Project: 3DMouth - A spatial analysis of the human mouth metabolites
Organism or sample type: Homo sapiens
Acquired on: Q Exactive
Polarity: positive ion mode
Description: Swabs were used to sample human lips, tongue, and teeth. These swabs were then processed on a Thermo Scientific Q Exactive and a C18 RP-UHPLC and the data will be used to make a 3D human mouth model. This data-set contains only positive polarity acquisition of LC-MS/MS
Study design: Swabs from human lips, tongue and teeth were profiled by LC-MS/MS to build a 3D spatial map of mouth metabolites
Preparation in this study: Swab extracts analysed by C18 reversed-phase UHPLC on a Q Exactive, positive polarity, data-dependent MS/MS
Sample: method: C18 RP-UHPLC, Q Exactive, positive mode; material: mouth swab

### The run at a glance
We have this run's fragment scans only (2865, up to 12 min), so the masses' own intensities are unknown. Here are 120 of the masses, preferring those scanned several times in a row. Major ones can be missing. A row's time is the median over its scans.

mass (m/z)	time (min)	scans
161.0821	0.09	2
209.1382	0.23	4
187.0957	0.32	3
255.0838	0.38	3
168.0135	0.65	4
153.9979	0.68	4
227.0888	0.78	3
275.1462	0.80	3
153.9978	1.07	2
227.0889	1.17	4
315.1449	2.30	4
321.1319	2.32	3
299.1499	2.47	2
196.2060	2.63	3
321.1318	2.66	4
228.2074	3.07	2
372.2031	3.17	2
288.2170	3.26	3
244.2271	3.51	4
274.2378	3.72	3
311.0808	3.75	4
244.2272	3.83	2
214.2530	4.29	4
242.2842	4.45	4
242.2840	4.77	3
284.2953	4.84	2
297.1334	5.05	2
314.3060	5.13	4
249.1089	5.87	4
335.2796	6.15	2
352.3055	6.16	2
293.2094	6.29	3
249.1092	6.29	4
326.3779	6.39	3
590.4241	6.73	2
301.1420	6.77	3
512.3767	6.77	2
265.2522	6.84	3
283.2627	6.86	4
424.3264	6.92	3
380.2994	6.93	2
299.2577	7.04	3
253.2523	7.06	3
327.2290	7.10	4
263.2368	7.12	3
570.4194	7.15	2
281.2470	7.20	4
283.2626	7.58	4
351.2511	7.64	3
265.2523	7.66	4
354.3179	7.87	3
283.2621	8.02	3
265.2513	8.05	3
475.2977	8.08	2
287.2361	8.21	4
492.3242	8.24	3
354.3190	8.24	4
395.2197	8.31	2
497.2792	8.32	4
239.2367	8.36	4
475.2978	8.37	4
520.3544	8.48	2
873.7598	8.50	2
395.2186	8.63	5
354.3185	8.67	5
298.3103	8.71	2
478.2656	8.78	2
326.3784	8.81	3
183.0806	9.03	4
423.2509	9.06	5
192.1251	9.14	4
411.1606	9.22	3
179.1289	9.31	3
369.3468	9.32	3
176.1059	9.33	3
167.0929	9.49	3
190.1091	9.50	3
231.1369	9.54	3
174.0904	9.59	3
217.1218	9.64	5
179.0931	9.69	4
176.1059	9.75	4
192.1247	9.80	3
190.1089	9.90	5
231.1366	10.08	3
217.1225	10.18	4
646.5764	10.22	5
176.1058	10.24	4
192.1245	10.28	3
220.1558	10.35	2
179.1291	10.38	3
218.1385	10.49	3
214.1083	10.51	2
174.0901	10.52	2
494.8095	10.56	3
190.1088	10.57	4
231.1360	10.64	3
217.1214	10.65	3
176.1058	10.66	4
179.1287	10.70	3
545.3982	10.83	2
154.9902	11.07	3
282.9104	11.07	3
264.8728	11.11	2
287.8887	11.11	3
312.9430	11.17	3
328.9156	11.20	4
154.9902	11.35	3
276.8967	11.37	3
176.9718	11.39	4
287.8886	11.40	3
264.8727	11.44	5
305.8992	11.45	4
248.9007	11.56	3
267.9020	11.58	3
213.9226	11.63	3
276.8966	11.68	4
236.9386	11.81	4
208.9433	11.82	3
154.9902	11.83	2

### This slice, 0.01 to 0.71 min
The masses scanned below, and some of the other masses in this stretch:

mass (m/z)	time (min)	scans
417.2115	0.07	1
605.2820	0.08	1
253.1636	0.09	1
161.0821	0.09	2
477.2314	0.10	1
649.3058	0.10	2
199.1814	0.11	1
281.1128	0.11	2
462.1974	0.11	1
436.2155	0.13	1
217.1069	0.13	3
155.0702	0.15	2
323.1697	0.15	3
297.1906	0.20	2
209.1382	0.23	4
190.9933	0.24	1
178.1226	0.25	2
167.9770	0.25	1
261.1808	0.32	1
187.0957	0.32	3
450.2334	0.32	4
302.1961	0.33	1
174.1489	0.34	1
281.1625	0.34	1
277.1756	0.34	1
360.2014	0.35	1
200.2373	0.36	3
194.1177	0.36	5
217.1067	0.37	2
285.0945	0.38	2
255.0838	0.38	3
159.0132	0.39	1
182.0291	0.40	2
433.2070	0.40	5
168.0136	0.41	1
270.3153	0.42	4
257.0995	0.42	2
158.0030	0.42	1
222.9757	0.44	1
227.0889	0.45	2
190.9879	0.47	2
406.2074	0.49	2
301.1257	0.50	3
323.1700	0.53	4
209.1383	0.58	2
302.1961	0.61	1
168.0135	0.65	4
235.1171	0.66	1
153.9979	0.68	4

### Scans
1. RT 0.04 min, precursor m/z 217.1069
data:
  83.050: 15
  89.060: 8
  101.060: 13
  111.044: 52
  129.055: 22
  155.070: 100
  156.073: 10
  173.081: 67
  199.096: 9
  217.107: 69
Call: The ion is C10H17O5+. May be an in-source fragment.
Fragment ions:
- 217.107: precursor
- 199.096: C10H15O4+ (H2O lost)
- 173.081: C8H13O4+ (C2H4O lost)
- 155.070: C8H11O3+ (C2H6O2 lost)
- 129.055: C6H9O3+ (C4H8O2 lost)
- 111.044: C6H7O2+
- 101.060: C5H9O2+
- 89.060: C4H9O2+
- 83.050: C5H7O+

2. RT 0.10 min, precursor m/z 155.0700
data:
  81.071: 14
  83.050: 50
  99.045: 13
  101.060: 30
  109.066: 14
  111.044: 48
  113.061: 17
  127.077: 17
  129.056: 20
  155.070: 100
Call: The ion is C8H11O3+. May be an in-source fragment.
Fragment ions:
- 155.070: precursor
- 129.056: C6H9O3+ (C2H2 lost)
- 127.077: C7H11O2+ (CO lost)
- 113.061: C6H9O2+ (C2H2O lost)
- 111.044: C6H7O2+ (C2H4O lost)
- 109.066: C7H9O+ (CH2O2 lost)
- 101.060: C5H9O2+ (C3H2O lost)
- 99.045: C5H7O2+ (C3H4O lost)
- 83.050: C5H7O+ (C3H4O2 lost)
- 81.071: C6H9+ (C2H2O3 lost)

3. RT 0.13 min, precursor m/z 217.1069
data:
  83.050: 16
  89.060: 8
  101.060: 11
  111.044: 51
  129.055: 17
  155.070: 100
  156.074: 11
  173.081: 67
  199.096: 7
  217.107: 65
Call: The ion is C10H17O5+. May be an in-source fragment.
Fragment ions:
- 217.107: precursor
- 199.096: C10H15O4+ (H2O lost)
- 173.081: C8H13O4+ (C2H4O lost)
- 155.070: C8H11O3+ (C2H6O2 lost)
- 129.055: C6H9O3+ (C4H8O2 lost)
- 111.044: C6H7O2+
- 101.060: C5H9O2+
- 89.060: C4H9O2+
- 83.050: C5H7O+

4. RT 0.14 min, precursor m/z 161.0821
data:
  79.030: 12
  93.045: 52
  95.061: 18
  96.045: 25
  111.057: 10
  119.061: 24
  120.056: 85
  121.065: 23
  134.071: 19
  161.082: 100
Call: The ion is C8H9N4+.
Fragment ions:
- 161.082: precursor
- 134.071: C7H8N3+ (HCN lost)
- 120.056: C6H6N3+ (C2H3N lost)
- 119.061: C7H7N2+ (CH2N2 lost)
- 95.061: C5H7N2+ (C3H2N2 lost)
- 93.045: C5H5N2+ (C3H4N2 lost)
- 79.030: C4H3N2+ (C4H6N2 lost)

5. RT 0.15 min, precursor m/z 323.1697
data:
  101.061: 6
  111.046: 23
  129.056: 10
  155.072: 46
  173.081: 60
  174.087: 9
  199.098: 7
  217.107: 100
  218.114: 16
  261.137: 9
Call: The ion is C14H27O8+. Class: Fatty Acyls.
Fragment ions:
- 261.137: C12H21O6+ (C2H6O2 lost)
- 217.107: C10H17O5+
- 173.081: C8H13O4+
- 155.072: C8H11O3+
- 129.056: C6H9O3+
- 111.046: C6H7O2+
- 101.061: C5H9O2+

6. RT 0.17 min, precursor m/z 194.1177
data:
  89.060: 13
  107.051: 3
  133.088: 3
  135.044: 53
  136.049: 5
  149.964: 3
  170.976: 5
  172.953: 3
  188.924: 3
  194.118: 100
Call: The ion is C11H16NO2+.
Fragment ions:
- 194.118: precursor
- 135.044: C8H7O2+ (C3H9N lost)
- 107.051: C7H7O+ (C4H9NO lost)

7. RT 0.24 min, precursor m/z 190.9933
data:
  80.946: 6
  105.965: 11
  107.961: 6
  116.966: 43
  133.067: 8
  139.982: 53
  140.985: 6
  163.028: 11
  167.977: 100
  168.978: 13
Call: Likely inorganic or metal-containing ion.

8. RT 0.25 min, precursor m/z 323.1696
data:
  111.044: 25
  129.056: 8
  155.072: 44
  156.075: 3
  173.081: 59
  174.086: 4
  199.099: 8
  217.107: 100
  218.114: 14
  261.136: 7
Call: The ion is C14H27O8+. Class: Fatty Acyls.
Fragment ions:
- 261.136: C12H21O6+ (C2H6O2 lost)
- 217.107: C10H17O5+
- 173.081: C8H13O4+
- 155.072: C8H11O3+
- 129.056: C6H9O3+
- 111.044: C6H7O2+

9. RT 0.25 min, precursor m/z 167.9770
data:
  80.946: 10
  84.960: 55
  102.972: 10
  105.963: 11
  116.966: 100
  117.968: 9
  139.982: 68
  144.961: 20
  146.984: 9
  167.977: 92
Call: Likely inorganic or metal-containing ion.

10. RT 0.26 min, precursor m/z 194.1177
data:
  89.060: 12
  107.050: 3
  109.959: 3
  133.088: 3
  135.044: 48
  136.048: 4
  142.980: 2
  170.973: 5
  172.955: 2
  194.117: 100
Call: The ion is C11H16NO2+.
Fragment ions:
- 194.117: precursor
- 135.044: C8H7O2+ (C3H9N lost)
- 107.050: C7H7O+ (C4H9NO lost)

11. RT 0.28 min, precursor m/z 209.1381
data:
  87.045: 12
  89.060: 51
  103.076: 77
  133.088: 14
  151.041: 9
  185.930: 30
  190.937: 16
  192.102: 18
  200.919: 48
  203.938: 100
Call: The ion is C9H21O5+. Some main peaks are unassigned, so the spectrum may be mixed.

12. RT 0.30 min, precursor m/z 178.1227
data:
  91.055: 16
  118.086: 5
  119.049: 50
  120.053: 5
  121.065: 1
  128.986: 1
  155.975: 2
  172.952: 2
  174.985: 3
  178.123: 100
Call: The ion is C11H16NO+.
Fragment ions:
- 178.123: precursor
- 119.049: C8H7O+ (C3H9N lost)
- 91.055: C7H7+ (C4H9NO lost)

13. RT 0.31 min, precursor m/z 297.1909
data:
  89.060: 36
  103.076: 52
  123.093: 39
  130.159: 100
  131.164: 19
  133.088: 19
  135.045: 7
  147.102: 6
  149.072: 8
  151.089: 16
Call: Best ion formula, uncertain: C13H29O7+.

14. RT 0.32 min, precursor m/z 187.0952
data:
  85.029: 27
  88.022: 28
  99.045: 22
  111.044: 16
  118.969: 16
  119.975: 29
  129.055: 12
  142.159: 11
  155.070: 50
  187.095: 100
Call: Neutral losses: CH4O to 155.070.

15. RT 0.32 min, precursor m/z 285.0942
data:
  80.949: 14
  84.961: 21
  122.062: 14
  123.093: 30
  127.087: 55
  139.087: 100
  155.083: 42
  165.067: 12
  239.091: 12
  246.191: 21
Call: Best ion formula, uncertain: C11H18NaO7+. Another ion of the same compound would help confirm this.

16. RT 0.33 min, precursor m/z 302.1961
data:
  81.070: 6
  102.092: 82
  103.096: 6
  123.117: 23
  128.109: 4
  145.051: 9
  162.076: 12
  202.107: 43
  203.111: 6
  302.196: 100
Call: Tentatively CC1(C)CC(OC(=O)CCC(=O)O)CC(C)(C)N1CCO or a related isomer (C15H27NO5, [M+H]+).
Fragment ions:
- 302.196: precursor
- 202.107: C9H16NO4+
- 162.076: C6H12NO4+
- 145.051: C6H9O4+
- 128.109: C7H14NO+
- 123.117: C9H15+
- 102.092: C5H12NO+
- 81.070: C6H9+

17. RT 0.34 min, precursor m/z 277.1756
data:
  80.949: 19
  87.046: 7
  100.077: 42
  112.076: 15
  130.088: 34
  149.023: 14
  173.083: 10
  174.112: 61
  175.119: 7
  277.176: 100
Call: Likely formula C12H24N2O5 ([M+H]+, ion C12H25N2O5+). Class: Oxazinanes. This scan alone may not settle the call.
Fragment ions:
- 277.176: precursor
- 174.112: C8H16NO3+
- 173.083: C8H13O4+
- 149.023: C8H5O3+
- 130.088: C6H12NO2+
- 112.076: C6H10NO+
- 100.077: C5H10NO+
- 87.046: C4H7O2+
Candidates for C12H24N2O5 [M+H]+, with the chance of each:
- [O-][N+]1(CCOCC[N+]2([O-])CCOCC2)CCOCC1 (in silico) (0.12)
- 4-[2-(2-morpholin-4-yloxyethoxy)ethoxy]morpholine, C(CON1CCOCC1)OCCON1CCOCC1 (0.03)
- none of these (0.85)

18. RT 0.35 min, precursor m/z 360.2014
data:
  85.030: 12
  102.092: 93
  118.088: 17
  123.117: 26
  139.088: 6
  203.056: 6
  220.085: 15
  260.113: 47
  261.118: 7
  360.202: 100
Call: Best ion formula, uncertain: C17H30NO7+. This scan alone may not settle the call.
Fragment ions:
- 360.202: precursor
- 260.113: C11H18NO6+
- 220.085: C8H14NO6+
- 203.056: C8H11O6+
- 123.117: C9H15+
- 118.088: C5H12NO2+
- 102.092: C5H12NO+
- 85.030: C4H5O2+

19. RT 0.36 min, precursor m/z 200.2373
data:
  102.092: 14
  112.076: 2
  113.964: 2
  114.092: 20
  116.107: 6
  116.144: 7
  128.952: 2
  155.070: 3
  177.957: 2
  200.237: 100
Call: Best ion formula, uncertain: C13H30N+. This scan alone may not settle the call.

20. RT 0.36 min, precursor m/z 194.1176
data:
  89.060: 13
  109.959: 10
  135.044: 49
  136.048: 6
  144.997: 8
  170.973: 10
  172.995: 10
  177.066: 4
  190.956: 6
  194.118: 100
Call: The ion is C11H16NO2+.
Fragment ions:
- 194.118: precursor
- 135.044: C8H7O2+ (C3H9N lost)

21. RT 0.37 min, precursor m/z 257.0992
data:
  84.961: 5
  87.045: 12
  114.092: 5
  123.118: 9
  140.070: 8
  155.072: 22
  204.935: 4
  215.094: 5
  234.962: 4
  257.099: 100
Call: Likely formula C10H18O6 ([M+Na]+, ion C10H18NaO6+). Another ion of the same compound would help confirm this.
Fragment ions:
- 257.099: precursor
- 215.094: C10H15O5+
- 155.072: C8H11O3+
- 87.045: C4H7O2+

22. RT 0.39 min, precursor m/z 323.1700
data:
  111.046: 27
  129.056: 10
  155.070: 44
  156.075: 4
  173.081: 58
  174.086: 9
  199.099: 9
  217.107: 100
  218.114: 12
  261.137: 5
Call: The ion is C14H27O8+. Class: Fatty Acyls.
Fragment ions:
- 261.137: C12H21O6+ (C2H6O2 lost)
- 217.107: C10H17O5+
- 173.081: C8H13O4+
- 155.070: C8H11O3+
- 129.056: C6H9O3+
- 111.046: C6H7O2+

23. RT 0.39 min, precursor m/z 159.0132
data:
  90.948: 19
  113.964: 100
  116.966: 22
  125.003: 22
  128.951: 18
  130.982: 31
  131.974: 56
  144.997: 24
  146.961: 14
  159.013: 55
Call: Likely inorganic or metal-containing ion.

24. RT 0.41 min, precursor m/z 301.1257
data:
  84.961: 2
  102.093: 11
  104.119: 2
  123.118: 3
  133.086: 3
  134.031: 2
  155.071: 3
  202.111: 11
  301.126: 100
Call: By mass alone: 123.118 C9H15+, 104.119 C4H14N3+.

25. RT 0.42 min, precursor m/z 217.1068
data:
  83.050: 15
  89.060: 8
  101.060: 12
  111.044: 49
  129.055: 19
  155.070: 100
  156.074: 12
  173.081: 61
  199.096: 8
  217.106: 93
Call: The ion is C10H17O5+.
Fragment ions:
- 217.106: precursor
- 199.096: C10H15O4+ (H2O lost)
- 173.081: C8H13O4+ (C2H4O lost)
- 155.070: C8H11O3+ (C2H6O2 lost)
- 129.055: C6H9O3+ (C4H8O2 lost)
- 111.044: C6H7O2+
- 101.060: C5H9O2+
- 89.060: C4H9O2+
- 83.050: C5H7O+

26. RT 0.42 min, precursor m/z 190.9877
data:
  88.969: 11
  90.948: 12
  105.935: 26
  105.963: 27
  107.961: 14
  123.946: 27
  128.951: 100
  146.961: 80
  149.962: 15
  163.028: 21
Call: Likely inorganic or metal-containing ion.

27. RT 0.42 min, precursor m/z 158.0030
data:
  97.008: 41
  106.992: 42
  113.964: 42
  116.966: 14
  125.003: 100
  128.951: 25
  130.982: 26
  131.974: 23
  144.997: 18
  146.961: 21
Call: Likely inorganic or metal-containing ion.

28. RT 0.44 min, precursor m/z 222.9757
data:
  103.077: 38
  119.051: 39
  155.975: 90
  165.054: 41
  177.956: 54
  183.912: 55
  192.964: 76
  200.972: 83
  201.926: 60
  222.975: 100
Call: Likely inorganic or metal-containing ion.

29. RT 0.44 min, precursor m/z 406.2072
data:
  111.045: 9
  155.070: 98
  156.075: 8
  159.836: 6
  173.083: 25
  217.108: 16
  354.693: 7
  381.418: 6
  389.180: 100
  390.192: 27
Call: Tentatively 1,4,7,14,17-pentaoxacyclotricosane-8,13,18,23-tetrone, O=C1CCCCC(=O)OCCOC(=O)CCCCC(=O)OCCOCCO1 or a related isomer (C18H28O9, [M+NH4]+). Class: Carboxylic acids and derivatives.
Fragment ions:
- 389.180: C18H29O9+ (NH3 lost)
- 217.108: C10H17O5+
- 173.083: C8H13O4+
- 155.070: C8H11O3+
- 111.045: C6H7O2+
Candidates for C18H28O9 [M+NH4]+, with the chance of each:
- 1,4,7,14,17-pentaoxacyclotricosane-8,13,18,23-tetrone, O=C1CCCCC(=O)OCCOC(=O)CCCCC(=O)OCCOCCO1 (0.37)
- none of these (0.63)

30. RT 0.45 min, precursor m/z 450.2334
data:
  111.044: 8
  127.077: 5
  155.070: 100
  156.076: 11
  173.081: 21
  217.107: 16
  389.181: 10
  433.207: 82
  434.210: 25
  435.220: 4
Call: [M+NH4]+ of C20H32O10, probably 1,4,7,14,17,20-hexaoxacyclohexacosane-8,13,21,26-tetrone, O=C1CCCCC(=O)OCCOCCOC(=O)CCCCC(=O)OCCOCCO1. Class: Carboxylic acids and derivatives.
Fragment ions:
- 433.207: C20H33O10+ (NH3 lost)
- 389.181: C18H29O9+ (C2H7NO lost)
- 217.107: C10H17O5+
- 173.081: C8H13O4+
- 155.070: C8H11O3+
- 127.077: C7H11O2+
- 111.044: C6H7O2+
Candidates for C20H32O10 [M+NH4]+, with the chance of each:
- 1,4,7,14,17,20-hexaoxacyclohexacosane-8,13,21,26-tetrone, O=C1CCCCC(=O)OCCOCCOC(=O)CCCCC(=O)OCCOCCO1 (0.74)
- none of these (0.26)

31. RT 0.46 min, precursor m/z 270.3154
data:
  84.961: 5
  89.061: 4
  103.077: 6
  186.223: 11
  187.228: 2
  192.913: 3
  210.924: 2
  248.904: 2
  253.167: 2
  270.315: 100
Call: Best ion formula, uncertain: C18H40N+.

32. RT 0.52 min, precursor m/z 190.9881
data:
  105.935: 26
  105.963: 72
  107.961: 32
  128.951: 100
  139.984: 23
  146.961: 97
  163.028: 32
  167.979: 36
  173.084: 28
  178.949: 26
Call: Likely inorganic or metal-containing ion.

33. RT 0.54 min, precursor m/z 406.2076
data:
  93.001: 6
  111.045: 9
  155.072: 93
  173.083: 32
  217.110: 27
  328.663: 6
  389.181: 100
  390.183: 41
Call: The ion is C18H32NO9+. Class: Carboxylic acids and derivatives.
Fragment ions:
- 389.181: C18H29O9+ (NH3 lost)
- 173.083: C8H13O4+
- 155.072: C8H11O3+
- 111.045: C6H7O2+

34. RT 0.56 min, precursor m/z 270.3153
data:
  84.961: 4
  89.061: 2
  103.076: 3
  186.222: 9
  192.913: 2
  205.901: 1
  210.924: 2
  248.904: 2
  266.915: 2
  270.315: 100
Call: Best ion formula, uncertain: C18H40N+.

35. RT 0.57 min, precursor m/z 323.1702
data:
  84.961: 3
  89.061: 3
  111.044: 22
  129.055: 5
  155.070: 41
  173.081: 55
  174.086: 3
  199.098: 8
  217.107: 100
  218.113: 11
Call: The ion is C14H27O8+. Class: Fatty Acyls.
Fragment ions:
- 217.107: C10H17O5+
- 173.081: C8H13O4+
- 155.070: C8H11O3+
- 129.055: C6H9O3+
- 111.044: C6H7O2+

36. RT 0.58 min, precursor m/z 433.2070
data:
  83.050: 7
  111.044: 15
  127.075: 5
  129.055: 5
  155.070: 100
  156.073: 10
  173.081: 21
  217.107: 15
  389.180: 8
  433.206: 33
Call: Tentatively 1,4,7,14,17,20-hexaoxacyclohexacosane-8,13,21,26-tetrone, O=C1CCCCC(=O)OCCOCCOC(=O)CCCCC(=O)OCCOCCO1 (C20H32O10, [M+H]+). Class: Carboxylic acids and derivatives.
Fragment ions:
- 433.206: precursor
- 389.180: C18H29O9+ (C2H4O lost)
- 217.107: C10H17O5+
- 173.081: C8H13O4+
- 155.070: C8H11O3+
- 129.055: C6H9O3+
- 127.075: C7H11O2+
- 111.044: C6H7O2+
- 83.050: C5H7O+
Candidates for C20H32O10 [M+H]+, with the chance of each:
- 1,4,7,14,17,20-hexaoxacyclohexacosane-8,13,21,26-tetrone, O=C1CCCCC(=O)OCCOCCOC(=O)CCCCC(=O)OCCOCCO1 (0.67)
- none of these (0.33)

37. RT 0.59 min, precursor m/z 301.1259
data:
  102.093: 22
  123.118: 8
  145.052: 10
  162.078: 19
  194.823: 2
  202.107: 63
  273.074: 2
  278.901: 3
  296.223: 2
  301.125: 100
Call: By mass alone: 123.118 C9H15+.

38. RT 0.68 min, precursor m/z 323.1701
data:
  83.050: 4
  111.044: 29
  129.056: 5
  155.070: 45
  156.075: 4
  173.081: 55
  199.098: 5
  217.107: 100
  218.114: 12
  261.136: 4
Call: The ion is C14H27O8+. Class: Fatty Acyls.
Fragment ions:
- 261.136: C12H21O6+ (C2H6O2 lost)
- 217.107: C10H17O5+
- 173.081: C8H13O4+
- 155.070: C8H11O3+
- 129.056: C6H9O3+
- 111.044: C6H7O2+

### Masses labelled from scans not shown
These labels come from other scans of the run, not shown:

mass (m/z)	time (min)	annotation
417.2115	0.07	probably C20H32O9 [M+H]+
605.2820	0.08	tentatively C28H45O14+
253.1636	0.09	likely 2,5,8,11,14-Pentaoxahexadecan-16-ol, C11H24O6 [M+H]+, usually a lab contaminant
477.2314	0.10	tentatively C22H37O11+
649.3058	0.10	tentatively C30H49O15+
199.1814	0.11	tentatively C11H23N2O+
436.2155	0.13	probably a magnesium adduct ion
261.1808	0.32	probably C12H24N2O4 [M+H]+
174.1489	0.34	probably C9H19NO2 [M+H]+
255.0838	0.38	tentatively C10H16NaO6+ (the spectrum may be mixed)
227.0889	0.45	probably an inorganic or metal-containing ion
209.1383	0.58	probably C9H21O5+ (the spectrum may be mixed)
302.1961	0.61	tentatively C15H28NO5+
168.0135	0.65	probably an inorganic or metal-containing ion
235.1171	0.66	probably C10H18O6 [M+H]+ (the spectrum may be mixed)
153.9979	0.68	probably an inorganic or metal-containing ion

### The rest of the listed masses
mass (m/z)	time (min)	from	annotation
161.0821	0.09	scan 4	C8H9N4+
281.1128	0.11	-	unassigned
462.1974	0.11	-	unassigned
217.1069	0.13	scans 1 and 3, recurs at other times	C10H17O5+ (perhaps background, or a peak's tail)
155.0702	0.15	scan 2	C8H11O3+
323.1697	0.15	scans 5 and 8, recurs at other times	C14H27O8+ (perhaps background, or a peak's tail)
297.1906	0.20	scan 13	tentatively C13H29O7+
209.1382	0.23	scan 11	probably C9H21O5+ (the spectrum may be mixed)
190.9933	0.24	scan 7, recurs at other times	probably an inorganic or metal-containing ion (perhaps background, or a peak's tail)
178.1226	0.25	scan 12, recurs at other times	C11H16NO+ (perhaps background, or a peak's tail)
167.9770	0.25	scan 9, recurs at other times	probably an inorganic or metal-containing ion (perhaps background, or a peak's tail)
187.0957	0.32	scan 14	unassigned
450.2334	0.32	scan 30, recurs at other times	likely 1,4,7,14,17,20-hexaoxacyclohexacosane-8,13,21,26-tetrone, C20H32O10 [M+NH4]+, usually a lab contaminant (perhaps background, or a peak's tail)
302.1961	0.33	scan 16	tentatively CC1(C)CC(OC(=O)CCC(=O)O)CC(C)(C)N1CCO or an isomer, C15H27NO5 [M+H]+, usually a lab contaminant
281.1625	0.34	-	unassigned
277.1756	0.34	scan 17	probably C12H24N2O5 [M+H]+
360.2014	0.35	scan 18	tentatively C17H30NO7+
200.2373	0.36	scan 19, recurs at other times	tentatively C13H30N+ (perhaps background, or a peak's tail)
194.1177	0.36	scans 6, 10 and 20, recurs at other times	C11H16NO2+ (perhaps background, or a peak's tail)
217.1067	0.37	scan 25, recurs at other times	C10H17O5+ (perhaps background, or a peak's tail)
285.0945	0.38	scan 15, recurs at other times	tentatively C11H18NaO7+ (perhaps background, or a peak's tail)
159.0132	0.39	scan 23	probably an inorganic or metal-containing ion
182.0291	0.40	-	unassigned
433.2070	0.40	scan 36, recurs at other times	tentatively 1,4,7,14,17,20-hexaoxacyclohexacosane-8,13,21,26-tetrone, C20H32O10 [M+H]+, usually a lab contaminant (perhaps background, or a peak's tail)
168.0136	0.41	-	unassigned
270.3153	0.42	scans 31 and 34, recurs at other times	tentatively C18H40N+ (perhaps background, or a peak's tail)
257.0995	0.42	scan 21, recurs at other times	probably C10H18O6 [M+Na]+ (perhaps background, or a peak's tail)
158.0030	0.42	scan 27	probably an inorganic or metal-containing ion
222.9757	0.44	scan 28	probably an inorganic or metal-containing ion
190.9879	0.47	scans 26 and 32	probably an inorganic or metal-containing ion
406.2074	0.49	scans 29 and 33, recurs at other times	tentatively 1,4,7,14,17-pentaoxacyclotricosane-8,13,18,23-tetrone or an isomer, C18H28O9 [M+NH4]+, usually a lab contaminant (perhaps background, or a peak's tail)
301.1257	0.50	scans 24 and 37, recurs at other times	unassigned (perhaps background, or a peak's tail)
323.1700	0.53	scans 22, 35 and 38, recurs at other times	C14H27O8+ (perhaps background, or a peak's tail)